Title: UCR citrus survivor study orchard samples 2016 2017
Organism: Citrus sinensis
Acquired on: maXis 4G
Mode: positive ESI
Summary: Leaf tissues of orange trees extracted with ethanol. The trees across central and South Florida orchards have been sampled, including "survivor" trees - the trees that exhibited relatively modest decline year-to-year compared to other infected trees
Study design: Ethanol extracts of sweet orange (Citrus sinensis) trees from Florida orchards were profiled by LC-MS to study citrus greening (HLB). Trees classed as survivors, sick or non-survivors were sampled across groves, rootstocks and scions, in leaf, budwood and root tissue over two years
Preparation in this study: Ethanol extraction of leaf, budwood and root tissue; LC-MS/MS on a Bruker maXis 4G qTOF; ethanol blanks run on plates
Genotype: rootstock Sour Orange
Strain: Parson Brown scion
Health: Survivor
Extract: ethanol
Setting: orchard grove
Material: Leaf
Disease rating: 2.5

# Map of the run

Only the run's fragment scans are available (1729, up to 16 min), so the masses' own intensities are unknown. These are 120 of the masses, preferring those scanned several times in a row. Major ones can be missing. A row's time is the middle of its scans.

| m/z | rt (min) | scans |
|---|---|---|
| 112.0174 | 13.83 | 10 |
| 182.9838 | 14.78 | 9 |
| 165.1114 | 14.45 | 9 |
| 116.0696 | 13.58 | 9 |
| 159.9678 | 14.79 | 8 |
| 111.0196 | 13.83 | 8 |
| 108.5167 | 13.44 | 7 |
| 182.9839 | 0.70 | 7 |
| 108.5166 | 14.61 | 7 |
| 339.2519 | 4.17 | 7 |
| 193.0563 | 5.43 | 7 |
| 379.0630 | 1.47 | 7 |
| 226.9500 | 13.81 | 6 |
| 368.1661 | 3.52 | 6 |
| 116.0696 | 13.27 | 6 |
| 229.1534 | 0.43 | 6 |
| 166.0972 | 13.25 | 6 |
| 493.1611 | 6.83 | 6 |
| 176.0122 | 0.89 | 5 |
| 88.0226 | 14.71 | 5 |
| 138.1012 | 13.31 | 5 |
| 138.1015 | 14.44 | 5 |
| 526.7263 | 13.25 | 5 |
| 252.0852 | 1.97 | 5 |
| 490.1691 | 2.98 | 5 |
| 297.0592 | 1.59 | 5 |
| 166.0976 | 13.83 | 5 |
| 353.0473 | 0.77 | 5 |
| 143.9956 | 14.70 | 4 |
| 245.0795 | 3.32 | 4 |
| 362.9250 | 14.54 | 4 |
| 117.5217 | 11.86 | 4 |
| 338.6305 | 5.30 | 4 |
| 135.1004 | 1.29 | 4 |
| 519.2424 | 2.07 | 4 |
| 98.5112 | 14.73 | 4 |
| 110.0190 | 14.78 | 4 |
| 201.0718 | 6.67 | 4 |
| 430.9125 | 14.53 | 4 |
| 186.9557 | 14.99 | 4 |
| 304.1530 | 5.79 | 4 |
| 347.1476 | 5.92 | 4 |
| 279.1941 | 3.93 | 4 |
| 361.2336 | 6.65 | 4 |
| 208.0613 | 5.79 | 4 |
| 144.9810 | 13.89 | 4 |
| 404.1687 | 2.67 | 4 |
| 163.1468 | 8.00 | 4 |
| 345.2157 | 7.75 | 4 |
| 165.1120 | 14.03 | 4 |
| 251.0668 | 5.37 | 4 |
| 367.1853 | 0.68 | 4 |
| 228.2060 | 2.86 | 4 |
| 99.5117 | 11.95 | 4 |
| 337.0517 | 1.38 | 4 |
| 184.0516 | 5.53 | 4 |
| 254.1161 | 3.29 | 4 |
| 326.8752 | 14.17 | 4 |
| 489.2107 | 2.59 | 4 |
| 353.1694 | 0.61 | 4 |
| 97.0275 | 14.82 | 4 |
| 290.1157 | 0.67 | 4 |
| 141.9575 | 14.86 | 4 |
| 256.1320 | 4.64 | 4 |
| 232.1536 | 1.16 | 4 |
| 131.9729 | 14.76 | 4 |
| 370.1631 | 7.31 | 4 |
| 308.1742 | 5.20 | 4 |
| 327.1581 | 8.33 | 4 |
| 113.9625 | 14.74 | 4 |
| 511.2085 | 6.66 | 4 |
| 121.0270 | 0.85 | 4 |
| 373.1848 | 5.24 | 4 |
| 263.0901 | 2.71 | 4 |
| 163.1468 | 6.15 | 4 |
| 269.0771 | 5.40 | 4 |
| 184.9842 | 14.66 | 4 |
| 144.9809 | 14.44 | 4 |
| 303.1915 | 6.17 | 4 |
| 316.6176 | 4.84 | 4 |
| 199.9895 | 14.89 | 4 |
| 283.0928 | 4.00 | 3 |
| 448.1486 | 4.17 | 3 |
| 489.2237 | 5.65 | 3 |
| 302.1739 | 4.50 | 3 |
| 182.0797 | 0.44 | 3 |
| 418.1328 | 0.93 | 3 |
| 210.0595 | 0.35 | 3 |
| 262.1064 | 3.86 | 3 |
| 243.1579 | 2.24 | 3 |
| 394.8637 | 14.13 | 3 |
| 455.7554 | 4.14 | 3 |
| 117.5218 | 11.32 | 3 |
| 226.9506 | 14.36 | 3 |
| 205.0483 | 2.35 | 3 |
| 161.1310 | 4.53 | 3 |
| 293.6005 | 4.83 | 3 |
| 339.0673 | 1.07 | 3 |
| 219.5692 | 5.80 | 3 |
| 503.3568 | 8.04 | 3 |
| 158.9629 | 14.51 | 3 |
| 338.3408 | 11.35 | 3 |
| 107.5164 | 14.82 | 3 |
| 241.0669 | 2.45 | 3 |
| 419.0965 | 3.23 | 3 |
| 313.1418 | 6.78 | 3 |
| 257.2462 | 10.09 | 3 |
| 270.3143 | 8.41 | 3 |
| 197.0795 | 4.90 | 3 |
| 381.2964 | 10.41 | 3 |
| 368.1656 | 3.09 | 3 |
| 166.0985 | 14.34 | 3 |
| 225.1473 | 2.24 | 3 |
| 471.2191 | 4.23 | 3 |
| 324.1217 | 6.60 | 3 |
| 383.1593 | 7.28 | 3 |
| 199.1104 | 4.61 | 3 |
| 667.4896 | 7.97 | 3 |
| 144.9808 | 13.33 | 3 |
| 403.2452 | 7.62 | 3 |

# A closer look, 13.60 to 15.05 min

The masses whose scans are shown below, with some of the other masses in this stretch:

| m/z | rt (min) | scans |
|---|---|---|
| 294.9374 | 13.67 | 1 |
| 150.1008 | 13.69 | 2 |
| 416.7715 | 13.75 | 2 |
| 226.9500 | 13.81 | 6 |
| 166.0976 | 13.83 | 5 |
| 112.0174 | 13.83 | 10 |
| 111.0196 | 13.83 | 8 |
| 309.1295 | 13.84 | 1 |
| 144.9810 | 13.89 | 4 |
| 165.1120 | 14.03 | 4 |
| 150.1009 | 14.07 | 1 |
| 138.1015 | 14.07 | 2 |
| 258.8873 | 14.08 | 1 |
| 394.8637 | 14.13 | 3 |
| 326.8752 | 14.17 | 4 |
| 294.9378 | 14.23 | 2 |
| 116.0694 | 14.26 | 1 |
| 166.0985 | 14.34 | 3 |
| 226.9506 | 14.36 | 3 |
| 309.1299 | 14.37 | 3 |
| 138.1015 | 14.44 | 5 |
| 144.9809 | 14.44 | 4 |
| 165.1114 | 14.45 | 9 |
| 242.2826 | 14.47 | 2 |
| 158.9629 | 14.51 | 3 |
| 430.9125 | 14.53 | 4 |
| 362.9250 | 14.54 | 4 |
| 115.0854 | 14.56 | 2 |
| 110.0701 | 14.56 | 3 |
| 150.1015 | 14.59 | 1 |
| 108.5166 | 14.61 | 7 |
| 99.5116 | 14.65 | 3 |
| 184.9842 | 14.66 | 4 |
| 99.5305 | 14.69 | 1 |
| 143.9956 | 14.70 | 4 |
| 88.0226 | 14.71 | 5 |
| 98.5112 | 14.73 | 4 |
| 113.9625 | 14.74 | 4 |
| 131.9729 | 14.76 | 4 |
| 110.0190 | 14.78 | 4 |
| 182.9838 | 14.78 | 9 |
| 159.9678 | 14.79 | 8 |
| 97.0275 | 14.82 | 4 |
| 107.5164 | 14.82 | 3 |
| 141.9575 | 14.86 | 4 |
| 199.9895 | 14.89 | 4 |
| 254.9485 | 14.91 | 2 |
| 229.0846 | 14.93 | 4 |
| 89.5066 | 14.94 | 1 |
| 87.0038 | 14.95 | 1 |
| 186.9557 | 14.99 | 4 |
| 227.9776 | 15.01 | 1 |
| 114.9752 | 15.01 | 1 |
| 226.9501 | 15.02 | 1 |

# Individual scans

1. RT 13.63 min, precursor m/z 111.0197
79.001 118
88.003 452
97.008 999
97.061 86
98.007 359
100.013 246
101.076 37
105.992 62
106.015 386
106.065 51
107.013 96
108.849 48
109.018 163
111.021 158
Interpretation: Ion formula probably C2H8O3P+. This scan alone may not settle the call. Much of the strong signal is not assigned to this ion.

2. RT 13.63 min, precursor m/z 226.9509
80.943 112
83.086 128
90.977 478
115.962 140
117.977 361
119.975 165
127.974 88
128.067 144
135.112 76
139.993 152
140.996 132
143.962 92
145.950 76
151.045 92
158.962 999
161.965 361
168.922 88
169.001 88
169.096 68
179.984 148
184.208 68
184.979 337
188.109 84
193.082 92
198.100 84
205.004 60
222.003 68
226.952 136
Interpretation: Reads as salt cluster ion. This scan alone may not settle the call.

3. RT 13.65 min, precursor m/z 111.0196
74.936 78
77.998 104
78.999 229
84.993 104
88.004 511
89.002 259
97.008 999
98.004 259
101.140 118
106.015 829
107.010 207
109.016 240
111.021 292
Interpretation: Ion formula probably C2H8O3P+. This scan alone may not settle the call. Much of the strong signal is not assigned to this ion.

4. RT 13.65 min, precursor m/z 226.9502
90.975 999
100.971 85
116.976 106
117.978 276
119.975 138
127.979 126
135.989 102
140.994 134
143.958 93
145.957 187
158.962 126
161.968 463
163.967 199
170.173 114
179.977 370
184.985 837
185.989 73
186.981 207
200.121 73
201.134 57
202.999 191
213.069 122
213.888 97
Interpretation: Reads as salt cluster ion.

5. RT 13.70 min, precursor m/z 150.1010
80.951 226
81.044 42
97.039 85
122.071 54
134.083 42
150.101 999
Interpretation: Ion formula probably C8H12N3+. This scan alone may not settle the call.

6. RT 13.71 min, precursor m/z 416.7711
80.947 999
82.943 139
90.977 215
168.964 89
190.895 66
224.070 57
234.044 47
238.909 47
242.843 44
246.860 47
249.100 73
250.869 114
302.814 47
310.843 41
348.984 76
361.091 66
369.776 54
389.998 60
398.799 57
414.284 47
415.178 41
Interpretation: Reads as inorganic or metal-containing ion.

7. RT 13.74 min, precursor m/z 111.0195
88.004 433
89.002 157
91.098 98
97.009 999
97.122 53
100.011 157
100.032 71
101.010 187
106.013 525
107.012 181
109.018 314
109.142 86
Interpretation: Ion formula probably C2H8O3P+. This scan alone may not settle the call. Much of the strong signal is not assigned to this ion.

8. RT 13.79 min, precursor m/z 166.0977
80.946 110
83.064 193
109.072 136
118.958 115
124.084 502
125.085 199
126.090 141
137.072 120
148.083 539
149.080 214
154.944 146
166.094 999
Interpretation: Ion formula probably C8H12N3O+. This scan alone may not settle the call.

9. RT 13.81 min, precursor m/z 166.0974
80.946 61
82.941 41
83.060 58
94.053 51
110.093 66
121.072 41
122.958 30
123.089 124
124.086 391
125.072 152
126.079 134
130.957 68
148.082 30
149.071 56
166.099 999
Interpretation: Neutral losses: C2H2O to 124.086. By mass alone: 83.060 C4H7N2+.

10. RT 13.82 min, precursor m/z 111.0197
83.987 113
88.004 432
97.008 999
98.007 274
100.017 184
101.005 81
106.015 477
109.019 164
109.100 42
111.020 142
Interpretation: Ion formula probably C2H8O3P+. This scan alone may not settle the call.

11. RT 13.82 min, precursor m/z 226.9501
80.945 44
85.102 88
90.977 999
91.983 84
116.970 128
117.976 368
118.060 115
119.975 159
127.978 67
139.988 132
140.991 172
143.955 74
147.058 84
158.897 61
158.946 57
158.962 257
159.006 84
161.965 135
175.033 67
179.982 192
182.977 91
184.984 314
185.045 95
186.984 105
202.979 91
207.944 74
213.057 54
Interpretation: Reads as salt cluster ion.

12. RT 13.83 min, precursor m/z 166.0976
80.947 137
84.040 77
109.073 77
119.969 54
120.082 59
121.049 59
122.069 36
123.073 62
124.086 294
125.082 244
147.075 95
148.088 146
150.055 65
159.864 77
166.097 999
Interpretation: Ion formula C8H12N3O+; adduct and structure open. This scan alone may not settle the call.

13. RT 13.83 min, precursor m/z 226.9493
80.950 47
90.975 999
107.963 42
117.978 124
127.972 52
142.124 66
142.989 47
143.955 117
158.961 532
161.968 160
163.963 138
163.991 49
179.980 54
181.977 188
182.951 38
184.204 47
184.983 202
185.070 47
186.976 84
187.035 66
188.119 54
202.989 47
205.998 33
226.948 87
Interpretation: Reads as salt cluster ion. This scan alone may not settle the call.

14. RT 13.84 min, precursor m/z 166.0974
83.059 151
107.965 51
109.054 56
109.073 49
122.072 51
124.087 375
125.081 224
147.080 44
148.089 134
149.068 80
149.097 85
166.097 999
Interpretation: Ion formula C8H12N3O+; adduct and structure open. This scan alone may not settle the call.

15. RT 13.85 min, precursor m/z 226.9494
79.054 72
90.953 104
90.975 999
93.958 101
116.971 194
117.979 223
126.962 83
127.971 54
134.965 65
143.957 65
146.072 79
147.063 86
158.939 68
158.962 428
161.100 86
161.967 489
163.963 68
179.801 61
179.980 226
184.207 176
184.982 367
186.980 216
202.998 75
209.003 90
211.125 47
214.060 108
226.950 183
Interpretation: Reads as salt cluster ion.

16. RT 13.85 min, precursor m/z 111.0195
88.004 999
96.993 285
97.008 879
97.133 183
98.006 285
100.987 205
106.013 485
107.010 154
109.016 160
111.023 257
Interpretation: Ion formula probably C2H8O3P+. This scan alone may not settle the call.

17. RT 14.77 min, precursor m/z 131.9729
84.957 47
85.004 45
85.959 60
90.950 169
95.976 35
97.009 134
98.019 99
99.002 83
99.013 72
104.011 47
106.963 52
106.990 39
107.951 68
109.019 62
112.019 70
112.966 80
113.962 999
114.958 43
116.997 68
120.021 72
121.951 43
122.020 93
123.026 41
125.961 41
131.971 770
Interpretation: Likely iron adduct ion: FeC2H6NO2+. This scan alone may not settle the call.

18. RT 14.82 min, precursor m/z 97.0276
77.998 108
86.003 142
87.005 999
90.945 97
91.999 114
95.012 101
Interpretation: Ion formula probably C5H5O2+. This scan alone may not settle the call.

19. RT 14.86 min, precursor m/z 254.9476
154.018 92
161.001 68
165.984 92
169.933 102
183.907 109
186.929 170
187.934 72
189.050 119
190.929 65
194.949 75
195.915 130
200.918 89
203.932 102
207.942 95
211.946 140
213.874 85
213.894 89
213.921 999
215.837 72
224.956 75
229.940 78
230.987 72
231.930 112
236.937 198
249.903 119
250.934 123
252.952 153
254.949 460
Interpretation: Ion formula probably C7H6Cl3N2O2+. This scan alone may not settle the call.

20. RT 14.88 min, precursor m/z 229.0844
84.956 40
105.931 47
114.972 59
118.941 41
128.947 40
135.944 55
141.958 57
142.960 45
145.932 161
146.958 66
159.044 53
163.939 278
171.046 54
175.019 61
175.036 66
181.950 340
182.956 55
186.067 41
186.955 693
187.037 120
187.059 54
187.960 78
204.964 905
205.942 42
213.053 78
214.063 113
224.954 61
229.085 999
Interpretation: C14H13O3+; most likely C14H12O3 as [M+H]+. No structure assigned. Much of the strong signal is not assigned to this ion.

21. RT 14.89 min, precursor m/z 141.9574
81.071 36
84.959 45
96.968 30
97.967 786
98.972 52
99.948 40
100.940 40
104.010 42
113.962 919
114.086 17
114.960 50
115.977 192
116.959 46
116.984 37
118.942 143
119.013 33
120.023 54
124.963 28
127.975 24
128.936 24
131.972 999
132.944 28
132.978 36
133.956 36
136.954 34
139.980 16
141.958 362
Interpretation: Reads as inorganic or metal-containing ion.

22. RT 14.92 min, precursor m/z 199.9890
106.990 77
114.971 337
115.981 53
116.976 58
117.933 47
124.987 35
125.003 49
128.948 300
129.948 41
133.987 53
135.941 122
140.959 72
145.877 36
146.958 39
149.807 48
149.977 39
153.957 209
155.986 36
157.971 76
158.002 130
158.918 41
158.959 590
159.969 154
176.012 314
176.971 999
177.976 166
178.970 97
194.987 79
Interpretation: Reads as inorganic or metal-containing ion.

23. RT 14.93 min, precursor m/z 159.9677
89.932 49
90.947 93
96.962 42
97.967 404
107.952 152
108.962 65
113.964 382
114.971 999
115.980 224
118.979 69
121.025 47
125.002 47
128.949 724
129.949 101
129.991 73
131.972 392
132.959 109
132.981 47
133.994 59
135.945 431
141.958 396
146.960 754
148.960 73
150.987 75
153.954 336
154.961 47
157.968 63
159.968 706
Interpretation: Reads as inorganic or metal-containing ion.

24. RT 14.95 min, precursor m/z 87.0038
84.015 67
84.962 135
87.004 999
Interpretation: Reads as inorganic or metal-containing ion. This scan alone may not settle the call.

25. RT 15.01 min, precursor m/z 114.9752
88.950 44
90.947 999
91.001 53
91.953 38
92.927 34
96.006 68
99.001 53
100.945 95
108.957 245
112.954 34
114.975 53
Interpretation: Reads as inorganic or metal-containing ion.

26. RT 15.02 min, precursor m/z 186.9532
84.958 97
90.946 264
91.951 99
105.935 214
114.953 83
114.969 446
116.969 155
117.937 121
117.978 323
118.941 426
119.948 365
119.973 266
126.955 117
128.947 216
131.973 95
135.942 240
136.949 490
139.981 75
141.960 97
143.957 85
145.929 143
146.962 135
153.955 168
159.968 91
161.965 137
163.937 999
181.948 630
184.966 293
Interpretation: Reads as inorganic or metal-containing ion.

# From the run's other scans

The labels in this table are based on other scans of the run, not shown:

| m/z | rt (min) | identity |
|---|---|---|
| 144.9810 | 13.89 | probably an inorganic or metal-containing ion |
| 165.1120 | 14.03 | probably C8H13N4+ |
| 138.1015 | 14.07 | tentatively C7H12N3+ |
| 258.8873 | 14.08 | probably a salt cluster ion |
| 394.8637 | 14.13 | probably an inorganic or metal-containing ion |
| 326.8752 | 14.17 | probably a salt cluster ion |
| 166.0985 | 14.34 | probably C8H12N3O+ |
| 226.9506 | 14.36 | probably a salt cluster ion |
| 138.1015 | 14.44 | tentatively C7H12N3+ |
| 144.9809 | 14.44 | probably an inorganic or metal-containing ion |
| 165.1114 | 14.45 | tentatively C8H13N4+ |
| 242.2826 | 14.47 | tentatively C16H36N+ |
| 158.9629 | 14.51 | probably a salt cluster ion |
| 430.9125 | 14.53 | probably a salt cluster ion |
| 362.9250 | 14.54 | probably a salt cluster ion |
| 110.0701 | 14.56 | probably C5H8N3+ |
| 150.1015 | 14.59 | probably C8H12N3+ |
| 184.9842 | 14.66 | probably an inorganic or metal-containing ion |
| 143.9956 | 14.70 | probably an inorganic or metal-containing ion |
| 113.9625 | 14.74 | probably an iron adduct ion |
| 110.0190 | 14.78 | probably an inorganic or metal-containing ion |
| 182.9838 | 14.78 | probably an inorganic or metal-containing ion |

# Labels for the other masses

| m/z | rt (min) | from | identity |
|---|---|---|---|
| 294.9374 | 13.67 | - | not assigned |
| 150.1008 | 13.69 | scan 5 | tentatively C8H12N3+ |
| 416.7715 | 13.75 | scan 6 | probably an inorganic or metal-containing ion |
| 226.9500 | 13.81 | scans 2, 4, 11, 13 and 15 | probably a salt cluster ion |
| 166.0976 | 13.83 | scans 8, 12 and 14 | tentatively C8H12N3O+ |
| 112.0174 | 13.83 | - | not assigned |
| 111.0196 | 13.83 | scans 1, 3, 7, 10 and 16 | tentatively C2H8O3P+ (the spectrum may be mixed) |
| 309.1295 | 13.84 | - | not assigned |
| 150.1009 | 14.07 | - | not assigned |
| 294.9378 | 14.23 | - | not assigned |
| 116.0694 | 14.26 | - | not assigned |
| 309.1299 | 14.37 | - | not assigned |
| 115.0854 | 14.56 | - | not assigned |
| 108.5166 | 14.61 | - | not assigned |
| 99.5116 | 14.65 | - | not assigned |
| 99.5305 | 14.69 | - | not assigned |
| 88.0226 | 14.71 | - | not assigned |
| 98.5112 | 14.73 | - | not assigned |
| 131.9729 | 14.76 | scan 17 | probably an iron adduct ion |
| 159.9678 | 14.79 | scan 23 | probably an inorganic or metal-containing ion |
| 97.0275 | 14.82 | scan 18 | tentatively C5H5O2+ |
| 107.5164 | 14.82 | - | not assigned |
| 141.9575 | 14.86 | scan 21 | probably an inorganic or metal-containing ion |
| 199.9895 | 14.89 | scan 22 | probably an inorganic or metal-containing ion |
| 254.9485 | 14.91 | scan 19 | tentatively C7H6Cl3N2O2+ |
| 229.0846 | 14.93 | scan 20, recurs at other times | probably C14H12O3 [M+H]+ (the spectrum may be mixed) (perhaps background, or a peak's tail) |
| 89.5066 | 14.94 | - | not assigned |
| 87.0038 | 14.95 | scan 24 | probably an inorganic or metal-containing ion |
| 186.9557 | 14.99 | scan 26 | probably an inorganic or metal-containing ion |
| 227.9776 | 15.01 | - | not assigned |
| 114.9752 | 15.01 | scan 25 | probably an inorganic or metal-containing ion |
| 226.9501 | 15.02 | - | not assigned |